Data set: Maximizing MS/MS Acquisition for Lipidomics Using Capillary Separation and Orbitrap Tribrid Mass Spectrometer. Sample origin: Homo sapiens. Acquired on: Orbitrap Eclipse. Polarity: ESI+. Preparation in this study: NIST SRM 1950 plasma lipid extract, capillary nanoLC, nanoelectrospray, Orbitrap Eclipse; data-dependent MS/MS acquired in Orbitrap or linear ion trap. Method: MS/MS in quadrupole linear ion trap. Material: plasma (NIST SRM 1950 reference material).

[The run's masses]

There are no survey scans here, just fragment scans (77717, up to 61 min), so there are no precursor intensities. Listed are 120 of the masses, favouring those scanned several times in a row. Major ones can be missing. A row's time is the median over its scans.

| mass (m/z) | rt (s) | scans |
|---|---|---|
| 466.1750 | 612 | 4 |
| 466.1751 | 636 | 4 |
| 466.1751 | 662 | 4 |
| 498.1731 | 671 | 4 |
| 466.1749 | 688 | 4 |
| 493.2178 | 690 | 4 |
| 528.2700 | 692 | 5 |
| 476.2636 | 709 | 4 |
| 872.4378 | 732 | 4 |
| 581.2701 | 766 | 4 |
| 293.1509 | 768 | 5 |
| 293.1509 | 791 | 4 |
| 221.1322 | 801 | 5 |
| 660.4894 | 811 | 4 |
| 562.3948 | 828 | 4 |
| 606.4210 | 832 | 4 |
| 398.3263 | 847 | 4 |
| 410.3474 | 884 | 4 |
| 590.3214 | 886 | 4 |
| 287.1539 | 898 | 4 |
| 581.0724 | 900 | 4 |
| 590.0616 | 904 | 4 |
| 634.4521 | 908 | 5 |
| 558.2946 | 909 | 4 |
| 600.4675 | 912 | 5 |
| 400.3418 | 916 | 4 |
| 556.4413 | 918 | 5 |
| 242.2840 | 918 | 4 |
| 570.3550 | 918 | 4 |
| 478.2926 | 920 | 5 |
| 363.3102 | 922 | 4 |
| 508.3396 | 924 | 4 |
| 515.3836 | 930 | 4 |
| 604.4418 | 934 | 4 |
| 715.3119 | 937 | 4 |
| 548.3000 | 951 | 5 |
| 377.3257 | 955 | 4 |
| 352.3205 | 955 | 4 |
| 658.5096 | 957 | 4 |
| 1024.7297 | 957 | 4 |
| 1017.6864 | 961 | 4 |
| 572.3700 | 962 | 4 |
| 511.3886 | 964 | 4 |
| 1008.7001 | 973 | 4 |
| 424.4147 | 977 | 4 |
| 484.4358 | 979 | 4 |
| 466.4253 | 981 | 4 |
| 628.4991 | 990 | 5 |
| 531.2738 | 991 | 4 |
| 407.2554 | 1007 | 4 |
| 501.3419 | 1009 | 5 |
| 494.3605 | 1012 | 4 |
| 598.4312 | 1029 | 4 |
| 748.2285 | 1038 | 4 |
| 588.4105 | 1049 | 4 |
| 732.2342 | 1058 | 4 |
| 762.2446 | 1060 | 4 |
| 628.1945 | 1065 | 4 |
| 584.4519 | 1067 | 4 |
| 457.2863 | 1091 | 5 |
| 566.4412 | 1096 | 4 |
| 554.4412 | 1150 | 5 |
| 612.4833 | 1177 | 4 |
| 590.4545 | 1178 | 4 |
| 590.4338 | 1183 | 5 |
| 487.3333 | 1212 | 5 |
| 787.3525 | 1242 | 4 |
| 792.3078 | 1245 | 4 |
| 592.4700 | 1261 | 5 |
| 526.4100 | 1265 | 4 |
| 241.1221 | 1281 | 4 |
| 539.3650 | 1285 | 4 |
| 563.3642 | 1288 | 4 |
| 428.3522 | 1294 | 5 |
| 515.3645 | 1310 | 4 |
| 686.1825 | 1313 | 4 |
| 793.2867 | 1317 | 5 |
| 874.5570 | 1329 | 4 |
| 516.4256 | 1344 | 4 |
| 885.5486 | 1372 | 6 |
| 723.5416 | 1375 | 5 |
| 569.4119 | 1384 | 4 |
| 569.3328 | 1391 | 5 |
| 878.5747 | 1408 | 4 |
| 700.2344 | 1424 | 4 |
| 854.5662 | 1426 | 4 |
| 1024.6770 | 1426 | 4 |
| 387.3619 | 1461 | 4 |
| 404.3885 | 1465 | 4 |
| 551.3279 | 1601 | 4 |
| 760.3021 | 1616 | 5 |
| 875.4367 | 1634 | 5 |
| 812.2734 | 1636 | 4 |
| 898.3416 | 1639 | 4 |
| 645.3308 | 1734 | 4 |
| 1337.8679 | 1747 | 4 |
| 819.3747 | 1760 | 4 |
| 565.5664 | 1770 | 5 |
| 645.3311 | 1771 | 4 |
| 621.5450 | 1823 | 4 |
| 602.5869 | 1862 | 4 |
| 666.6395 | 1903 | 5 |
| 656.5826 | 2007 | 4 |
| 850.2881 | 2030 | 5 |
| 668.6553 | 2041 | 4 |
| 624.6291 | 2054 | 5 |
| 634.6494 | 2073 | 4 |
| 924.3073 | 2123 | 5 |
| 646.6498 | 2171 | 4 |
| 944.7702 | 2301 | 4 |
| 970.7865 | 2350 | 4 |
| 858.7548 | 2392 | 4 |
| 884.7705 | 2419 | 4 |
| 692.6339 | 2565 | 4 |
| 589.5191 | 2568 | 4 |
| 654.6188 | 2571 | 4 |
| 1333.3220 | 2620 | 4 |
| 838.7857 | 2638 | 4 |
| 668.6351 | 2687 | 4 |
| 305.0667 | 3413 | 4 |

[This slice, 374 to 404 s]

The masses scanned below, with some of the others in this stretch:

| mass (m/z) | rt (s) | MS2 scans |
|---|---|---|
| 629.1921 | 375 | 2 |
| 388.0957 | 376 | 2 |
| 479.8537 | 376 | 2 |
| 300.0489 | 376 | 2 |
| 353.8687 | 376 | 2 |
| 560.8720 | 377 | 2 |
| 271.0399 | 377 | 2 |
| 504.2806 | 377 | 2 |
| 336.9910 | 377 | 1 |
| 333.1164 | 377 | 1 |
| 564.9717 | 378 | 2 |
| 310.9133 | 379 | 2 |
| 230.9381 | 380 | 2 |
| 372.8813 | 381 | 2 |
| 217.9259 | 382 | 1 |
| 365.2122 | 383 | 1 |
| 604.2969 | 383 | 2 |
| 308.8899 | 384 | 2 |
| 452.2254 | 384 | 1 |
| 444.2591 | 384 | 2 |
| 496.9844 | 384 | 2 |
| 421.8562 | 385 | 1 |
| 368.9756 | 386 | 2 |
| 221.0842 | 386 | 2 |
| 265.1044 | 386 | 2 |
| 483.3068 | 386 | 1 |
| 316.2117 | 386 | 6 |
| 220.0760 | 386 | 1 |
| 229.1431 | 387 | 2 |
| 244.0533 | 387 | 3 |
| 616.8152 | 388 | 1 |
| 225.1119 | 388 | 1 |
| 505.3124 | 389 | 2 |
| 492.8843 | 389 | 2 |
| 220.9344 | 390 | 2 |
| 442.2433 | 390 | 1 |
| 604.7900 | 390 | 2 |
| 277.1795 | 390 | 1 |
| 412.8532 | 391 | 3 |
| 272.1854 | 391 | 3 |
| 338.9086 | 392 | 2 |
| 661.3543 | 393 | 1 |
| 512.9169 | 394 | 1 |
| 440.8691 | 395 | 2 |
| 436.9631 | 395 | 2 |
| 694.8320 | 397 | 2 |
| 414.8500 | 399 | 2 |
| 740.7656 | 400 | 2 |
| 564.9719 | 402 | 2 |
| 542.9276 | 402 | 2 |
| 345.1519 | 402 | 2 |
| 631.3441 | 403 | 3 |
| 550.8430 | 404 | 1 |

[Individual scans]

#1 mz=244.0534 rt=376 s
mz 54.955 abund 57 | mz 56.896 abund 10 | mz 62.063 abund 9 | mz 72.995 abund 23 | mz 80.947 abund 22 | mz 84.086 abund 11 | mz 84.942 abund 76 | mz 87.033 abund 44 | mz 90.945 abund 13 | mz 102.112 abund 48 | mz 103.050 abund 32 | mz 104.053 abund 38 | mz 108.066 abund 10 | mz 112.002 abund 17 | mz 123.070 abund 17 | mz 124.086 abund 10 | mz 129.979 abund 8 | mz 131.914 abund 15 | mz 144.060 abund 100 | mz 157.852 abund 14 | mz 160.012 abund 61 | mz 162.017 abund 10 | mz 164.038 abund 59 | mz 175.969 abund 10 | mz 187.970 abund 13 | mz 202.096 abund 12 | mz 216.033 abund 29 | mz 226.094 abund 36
No confident formula. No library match.

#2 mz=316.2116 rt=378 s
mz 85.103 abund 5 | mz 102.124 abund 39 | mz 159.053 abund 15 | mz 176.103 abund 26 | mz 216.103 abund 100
Composition C16H30NO5+; not identified further. A better scan would help confirm this. Much of the strong signal is not assigned to this ion.

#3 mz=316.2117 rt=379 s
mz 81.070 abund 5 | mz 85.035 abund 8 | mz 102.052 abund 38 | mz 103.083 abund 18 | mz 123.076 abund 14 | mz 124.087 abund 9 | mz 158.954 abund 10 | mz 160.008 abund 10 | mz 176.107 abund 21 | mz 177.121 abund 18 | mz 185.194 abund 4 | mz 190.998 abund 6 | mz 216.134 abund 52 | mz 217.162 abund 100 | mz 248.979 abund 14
Composition C16H30NO5+; not identified further. A better scan would help confirm this. Much of the strong signal is not assigned to this ion.

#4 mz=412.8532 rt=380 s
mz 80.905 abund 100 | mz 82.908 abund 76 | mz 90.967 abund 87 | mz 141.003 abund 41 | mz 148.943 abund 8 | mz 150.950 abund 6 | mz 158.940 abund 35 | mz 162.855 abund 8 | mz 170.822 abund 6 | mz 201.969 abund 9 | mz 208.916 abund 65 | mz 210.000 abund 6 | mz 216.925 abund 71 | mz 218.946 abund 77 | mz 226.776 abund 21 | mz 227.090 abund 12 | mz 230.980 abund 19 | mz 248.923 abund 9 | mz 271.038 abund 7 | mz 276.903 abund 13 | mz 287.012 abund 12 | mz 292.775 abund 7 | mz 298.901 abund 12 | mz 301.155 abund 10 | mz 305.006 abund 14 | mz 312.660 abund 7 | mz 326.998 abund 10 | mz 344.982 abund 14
Reads as inorganic or metal-containing ion.

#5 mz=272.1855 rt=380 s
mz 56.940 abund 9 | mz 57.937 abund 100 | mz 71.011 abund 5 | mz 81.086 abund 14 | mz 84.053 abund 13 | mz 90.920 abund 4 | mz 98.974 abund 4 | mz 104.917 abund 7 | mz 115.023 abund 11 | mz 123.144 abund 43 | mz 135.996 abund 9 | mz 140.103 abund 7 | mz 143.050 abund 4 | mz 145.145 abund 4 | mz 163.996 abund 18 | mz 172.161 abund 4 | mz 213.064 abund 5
Composition C14H26NO4+; not identified further. A better scan would help confirm this. Much of the strong signal is not assigned to this ion.

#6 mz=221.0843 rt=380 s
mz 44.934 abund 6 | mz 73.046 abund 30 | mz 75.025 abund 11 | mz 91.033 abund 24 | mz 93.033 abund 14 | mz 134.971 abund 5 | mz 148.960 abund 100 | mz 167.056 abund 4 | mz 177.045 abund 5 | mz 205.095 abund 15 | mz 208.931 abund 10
Neutral losses: C6H10O4 to 75.025. No confident formula. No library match.

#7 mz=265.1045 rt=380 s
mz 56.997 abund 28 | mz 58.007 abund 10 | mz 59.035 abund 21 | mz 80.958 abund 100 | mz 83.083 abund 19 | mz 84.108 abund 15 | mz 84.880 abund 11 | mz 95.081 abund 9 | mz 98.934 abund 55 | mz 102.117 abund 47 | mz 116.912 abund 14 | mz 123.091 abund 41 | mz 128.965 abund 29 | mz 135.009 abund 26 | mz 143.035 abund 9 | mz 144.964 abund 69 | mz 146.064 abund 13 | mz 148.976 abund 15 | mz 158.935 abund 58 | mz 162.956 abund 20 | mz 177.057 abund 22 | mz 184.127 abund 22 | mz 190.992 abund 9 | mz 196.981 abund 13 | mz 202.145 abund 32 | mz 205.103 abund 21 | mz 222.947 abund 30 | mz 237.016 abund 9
No confident formula. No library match.

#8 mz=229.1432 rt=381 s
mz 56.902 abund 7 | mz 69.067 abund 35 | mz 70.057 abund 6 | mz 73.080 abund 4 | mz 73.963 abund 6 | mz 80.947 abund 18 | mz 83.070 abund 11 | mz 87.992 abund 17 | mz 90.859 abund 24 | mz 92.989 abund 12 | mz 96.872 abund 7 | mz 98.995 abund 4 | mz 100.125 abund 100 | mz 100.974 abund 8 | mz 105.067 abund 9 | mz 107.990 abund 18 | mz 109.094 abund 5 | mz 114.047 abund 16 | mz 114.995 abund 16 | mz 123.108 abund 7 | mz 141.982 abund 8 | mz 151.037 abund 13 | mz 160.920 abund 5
Best ion formula, uncertain: C12H21O4+.

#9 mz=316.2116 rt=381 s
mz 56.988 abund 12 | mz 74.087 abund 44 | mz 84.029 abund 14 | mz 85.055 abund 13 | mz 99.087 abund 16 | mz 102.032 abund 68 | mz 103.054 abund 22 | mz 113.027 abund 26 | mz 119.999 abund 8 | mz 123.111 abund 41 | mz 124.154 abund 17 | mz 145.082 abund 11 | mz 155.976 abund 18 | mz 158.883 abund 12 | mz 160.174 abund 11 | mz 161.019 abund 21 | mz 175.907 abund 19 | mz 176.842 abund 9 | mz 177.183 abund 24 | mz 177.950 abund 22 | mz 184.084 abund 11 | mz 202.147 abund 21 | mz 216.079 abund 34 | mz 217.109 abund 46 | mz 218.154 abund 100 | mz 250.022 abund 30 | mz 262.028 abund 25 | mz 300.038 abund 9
Best ion formula, uncertain: C16H30NO5+. Much of the strong signal is not assigned to this ion.

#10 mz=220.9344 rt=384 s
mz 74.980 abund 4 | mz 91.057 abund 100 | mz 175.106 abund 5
Reads as siloxane background ion. A better scan would help confirm this.

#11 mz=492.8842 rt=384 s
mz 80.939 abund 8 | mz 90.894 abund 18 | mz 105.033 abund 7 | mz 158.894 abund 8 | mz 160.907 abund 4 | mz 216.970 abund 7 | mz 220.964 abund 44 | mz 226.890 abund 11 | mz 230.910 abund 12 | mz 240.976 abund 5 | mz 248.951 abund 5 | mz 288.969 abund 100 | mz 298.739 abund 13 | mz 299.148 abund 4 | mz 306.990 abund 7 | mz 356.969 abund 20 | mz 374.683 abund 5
Reads as inorganic or metal-containing ion.

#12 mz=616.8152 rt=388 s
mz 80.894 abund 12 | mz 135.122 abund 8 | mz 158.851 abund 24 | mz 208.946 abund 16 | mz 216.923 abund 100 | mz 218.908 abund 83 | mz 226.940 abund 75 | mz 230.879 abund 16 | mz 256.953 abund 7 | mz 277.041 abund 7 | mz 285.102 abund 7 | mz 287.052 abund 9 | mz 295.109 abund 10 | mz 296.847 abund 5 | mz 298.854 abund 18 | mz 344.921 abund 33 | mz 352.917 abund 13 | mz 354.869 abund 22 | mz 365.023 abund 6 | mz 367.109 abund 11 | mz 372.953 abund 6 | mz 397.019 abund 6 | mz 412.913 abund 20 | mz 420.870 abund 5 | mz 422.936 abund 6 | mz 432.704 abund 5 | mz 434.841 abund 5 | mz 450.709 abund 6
Reads as inorganic or metal-containing ion.

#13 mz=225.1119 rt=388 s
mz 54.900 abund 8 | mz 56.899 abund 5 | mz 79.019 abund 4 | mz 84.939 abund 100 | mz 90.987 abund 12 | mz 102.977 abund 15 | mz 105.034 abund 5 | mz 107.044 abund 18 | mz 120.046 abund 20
Composition C12H17O4+; not identified further. A better scan would help confirm this. Much of the strong signal is not assigned to this ion.

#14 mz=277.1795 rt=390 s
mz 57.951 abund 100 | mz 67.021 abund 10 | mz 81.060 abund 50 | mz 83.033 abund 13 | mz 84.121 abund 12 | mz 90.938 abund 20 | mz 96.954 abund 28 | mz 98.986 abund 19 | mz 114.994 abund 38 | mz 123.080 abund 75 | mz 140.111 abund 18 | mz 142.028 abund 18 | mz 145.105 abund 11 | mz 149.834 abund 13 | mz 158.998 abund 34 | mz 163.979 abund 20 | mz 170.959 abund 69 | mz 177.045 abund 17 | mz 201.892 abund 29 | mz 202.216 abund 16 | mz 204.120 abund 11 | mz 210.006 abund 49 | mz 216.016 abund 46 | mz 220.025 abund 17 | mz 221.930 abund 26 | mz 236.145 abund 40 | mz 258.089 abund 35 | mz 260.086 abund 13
No confident formula. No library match.

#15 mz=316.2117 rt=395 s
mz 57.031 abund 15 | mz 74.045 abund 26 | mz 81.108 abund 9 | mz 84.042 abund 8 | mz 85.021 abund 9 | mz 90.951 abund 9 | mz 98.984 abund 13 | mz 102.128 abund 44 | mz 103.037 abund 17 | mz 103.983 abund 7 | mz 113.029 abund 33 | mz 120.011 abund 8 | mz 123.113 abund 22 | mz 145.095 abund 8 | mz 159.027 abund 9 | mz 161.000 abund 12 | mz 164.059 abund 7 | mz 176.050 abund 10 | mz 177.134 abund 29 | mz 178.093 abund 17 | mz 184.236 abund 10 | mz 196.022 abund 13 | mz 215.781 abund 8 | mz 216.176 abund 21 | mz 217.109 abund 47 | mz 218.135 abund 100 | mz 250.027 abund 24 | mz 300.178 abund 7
Best ion formula, uncertain: C16H30NO5+. Much of the strong signal is not assigned to this ion.

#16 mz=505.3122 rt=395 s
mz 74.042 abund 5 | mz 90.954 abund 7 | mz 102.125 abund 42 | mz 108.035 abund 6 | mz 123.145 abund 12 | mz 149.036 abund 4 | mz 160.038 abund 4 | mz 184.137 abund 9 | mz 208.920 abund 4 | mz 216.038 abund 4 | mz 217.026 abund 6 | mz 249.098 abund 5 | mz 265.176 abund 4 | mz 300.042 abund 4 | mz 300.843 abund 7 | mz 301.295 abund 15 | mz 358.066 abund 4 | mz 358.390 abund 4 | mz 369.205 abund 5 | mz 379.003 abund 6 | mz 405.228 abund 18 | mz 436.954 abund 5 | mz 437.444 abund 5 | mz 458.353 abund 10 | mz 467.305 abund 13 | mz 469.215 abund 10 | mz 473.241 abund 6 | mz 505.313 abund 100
No confident formula. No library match.

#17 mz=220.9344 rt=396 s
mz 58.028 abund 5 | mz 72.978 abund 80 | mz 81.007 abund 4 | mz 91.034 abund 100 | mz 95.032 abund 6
Reads as siloxane background ion. A better scan would help confirm this.

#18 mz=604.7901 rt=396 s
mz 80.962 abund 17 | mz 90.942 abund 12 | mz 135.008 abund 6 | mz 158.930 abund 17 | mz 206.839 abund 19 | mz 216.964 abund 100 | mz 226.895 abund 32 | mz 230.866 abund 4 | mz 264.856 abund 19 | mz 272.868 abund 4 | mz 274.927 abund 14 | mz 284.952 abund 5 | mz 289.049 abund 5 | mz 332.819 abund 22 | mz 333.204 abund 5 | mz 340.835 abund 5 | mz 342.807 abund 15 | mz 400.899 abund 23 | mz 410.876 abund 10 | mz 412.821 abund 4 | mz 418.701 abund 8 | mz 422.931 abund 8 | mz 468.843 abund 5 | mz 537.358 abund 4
Reads as inorganic or metal-containing ion.

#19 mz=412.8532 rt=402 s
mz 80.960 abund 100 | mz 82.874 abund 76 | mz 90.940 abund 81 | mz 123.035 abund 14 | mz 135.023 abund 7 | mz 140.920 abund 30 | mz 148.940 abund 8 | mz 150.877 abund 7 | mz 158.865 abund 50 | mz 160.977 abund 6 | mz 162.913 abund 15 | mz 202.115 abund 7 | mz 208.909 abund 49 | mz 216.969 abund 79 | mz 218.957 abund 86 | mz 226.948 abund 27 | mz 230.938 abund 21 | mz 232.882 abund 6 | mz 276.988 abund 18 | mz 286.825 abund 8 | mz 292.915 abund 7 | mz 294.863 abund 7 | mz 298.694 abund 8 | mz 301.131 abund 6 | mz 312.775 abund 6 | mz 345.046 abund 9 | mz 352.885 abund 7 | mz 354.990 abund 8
Reads as inorganic or metal-containing ion.

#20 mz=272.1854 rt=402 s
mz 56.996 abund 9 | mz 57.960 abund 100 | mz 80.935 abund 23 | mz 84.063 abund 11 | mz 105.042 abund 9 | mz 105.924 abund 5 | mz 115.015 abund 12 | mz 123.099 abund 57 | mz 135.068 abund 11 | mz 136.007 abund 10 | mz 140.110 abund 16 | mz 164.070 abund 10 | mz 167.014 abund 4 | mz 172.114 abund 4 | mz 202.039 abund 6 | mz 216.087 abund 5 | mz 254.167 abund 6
Composition C14H26NO4+; not identified further. A better scan would help confirm this. Much of the strong signal is not assigned to this ion.

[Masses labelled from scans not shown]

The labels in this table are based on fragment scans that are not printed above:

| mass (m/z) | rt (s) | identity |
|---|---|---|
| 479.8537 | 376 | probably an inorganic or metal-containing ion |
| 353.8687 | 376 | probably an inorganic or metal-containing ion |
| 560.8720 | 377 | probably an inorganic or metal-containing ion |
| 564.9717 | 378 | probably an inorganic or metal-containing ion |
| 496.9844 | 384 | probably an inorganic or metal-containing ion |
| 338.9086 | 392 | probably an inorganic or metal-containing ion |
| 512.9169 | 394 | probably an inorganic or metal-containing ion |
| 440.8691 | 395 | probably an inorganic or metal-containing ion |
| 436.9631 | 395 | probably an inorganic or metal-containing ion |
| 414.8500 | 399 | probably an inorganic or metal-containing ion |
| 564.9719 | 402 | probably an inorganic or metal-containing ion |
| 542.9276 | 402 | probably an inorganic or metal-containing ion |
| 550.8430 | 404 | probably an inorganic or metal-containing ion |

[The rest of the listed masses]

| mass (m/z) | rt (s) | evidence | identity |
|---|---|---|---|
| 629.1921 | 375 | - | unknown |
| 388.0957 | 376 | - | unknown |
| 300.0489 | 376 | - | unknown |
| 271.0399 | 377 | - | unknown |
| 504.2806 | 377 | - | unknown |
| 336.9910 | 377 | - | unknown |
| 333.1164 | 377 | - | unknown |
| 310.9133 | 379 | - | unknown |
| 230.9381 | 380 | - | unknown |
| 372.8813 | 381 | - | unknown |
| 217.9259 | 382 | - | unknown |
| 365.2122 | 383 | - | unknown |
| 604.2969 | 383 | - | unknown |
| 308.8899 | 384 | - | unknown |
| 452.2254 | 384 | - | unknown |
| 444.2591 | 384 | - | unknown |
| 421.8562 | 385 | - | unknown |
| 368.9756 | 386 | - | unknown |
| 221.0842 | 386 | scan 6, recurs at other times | unknown (perhaps background, or a peak's tail) |
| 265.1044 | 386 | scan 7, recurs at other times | unknown (perhaps background, or a peak's tail) |
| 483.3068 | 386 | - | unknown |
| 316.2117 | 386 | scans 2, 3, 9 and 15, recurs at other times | probably C16H30NO5+ (the spectrum may be mixed) (perhaps background, or a peak's tail) |
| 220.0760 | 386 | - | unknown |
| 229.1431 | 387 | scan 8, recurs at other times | tentatively C12H21O4+ (perhaps background, or a peak's tail) |
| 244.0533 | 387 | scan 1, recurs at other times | unknown (perhaps background, or a peak's tail) |
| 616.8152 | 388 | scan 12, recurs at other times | probably an inorganic or metal-containing ion (perhaps background, or a peak's tail) |
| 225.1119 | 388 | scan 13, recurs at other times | probably C12H17O4+ (the spectrum may be mixed) (perhaps background, or a peak's tail) |
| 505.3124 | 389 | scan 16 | unknown |
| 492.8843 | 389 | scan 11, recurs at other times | probably an inorganic or metal-containing ion (perhaps background, or a peak's tail) |
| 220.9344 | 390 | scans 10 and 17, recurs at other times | probably a siloxane background ion (perhaps background, or a peak's tail) |
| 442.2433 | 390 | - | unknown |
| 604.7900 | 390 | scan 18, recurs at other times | probably an inorganic or metal-containing ion (perhaps background, or a peak's tail) |
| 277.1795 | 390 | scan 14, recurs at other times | unknown (perhaps background, or a peak's tail) |
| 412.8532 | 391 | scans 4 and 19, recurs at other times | probably an inorganic or metal-containing ion (perhaps background, or a peak's tail) |
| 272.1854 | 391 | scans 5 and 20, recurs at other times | probably C14H26NO4+ (the spectrum may be mixed) (perhaps background, or a peak's tail) |
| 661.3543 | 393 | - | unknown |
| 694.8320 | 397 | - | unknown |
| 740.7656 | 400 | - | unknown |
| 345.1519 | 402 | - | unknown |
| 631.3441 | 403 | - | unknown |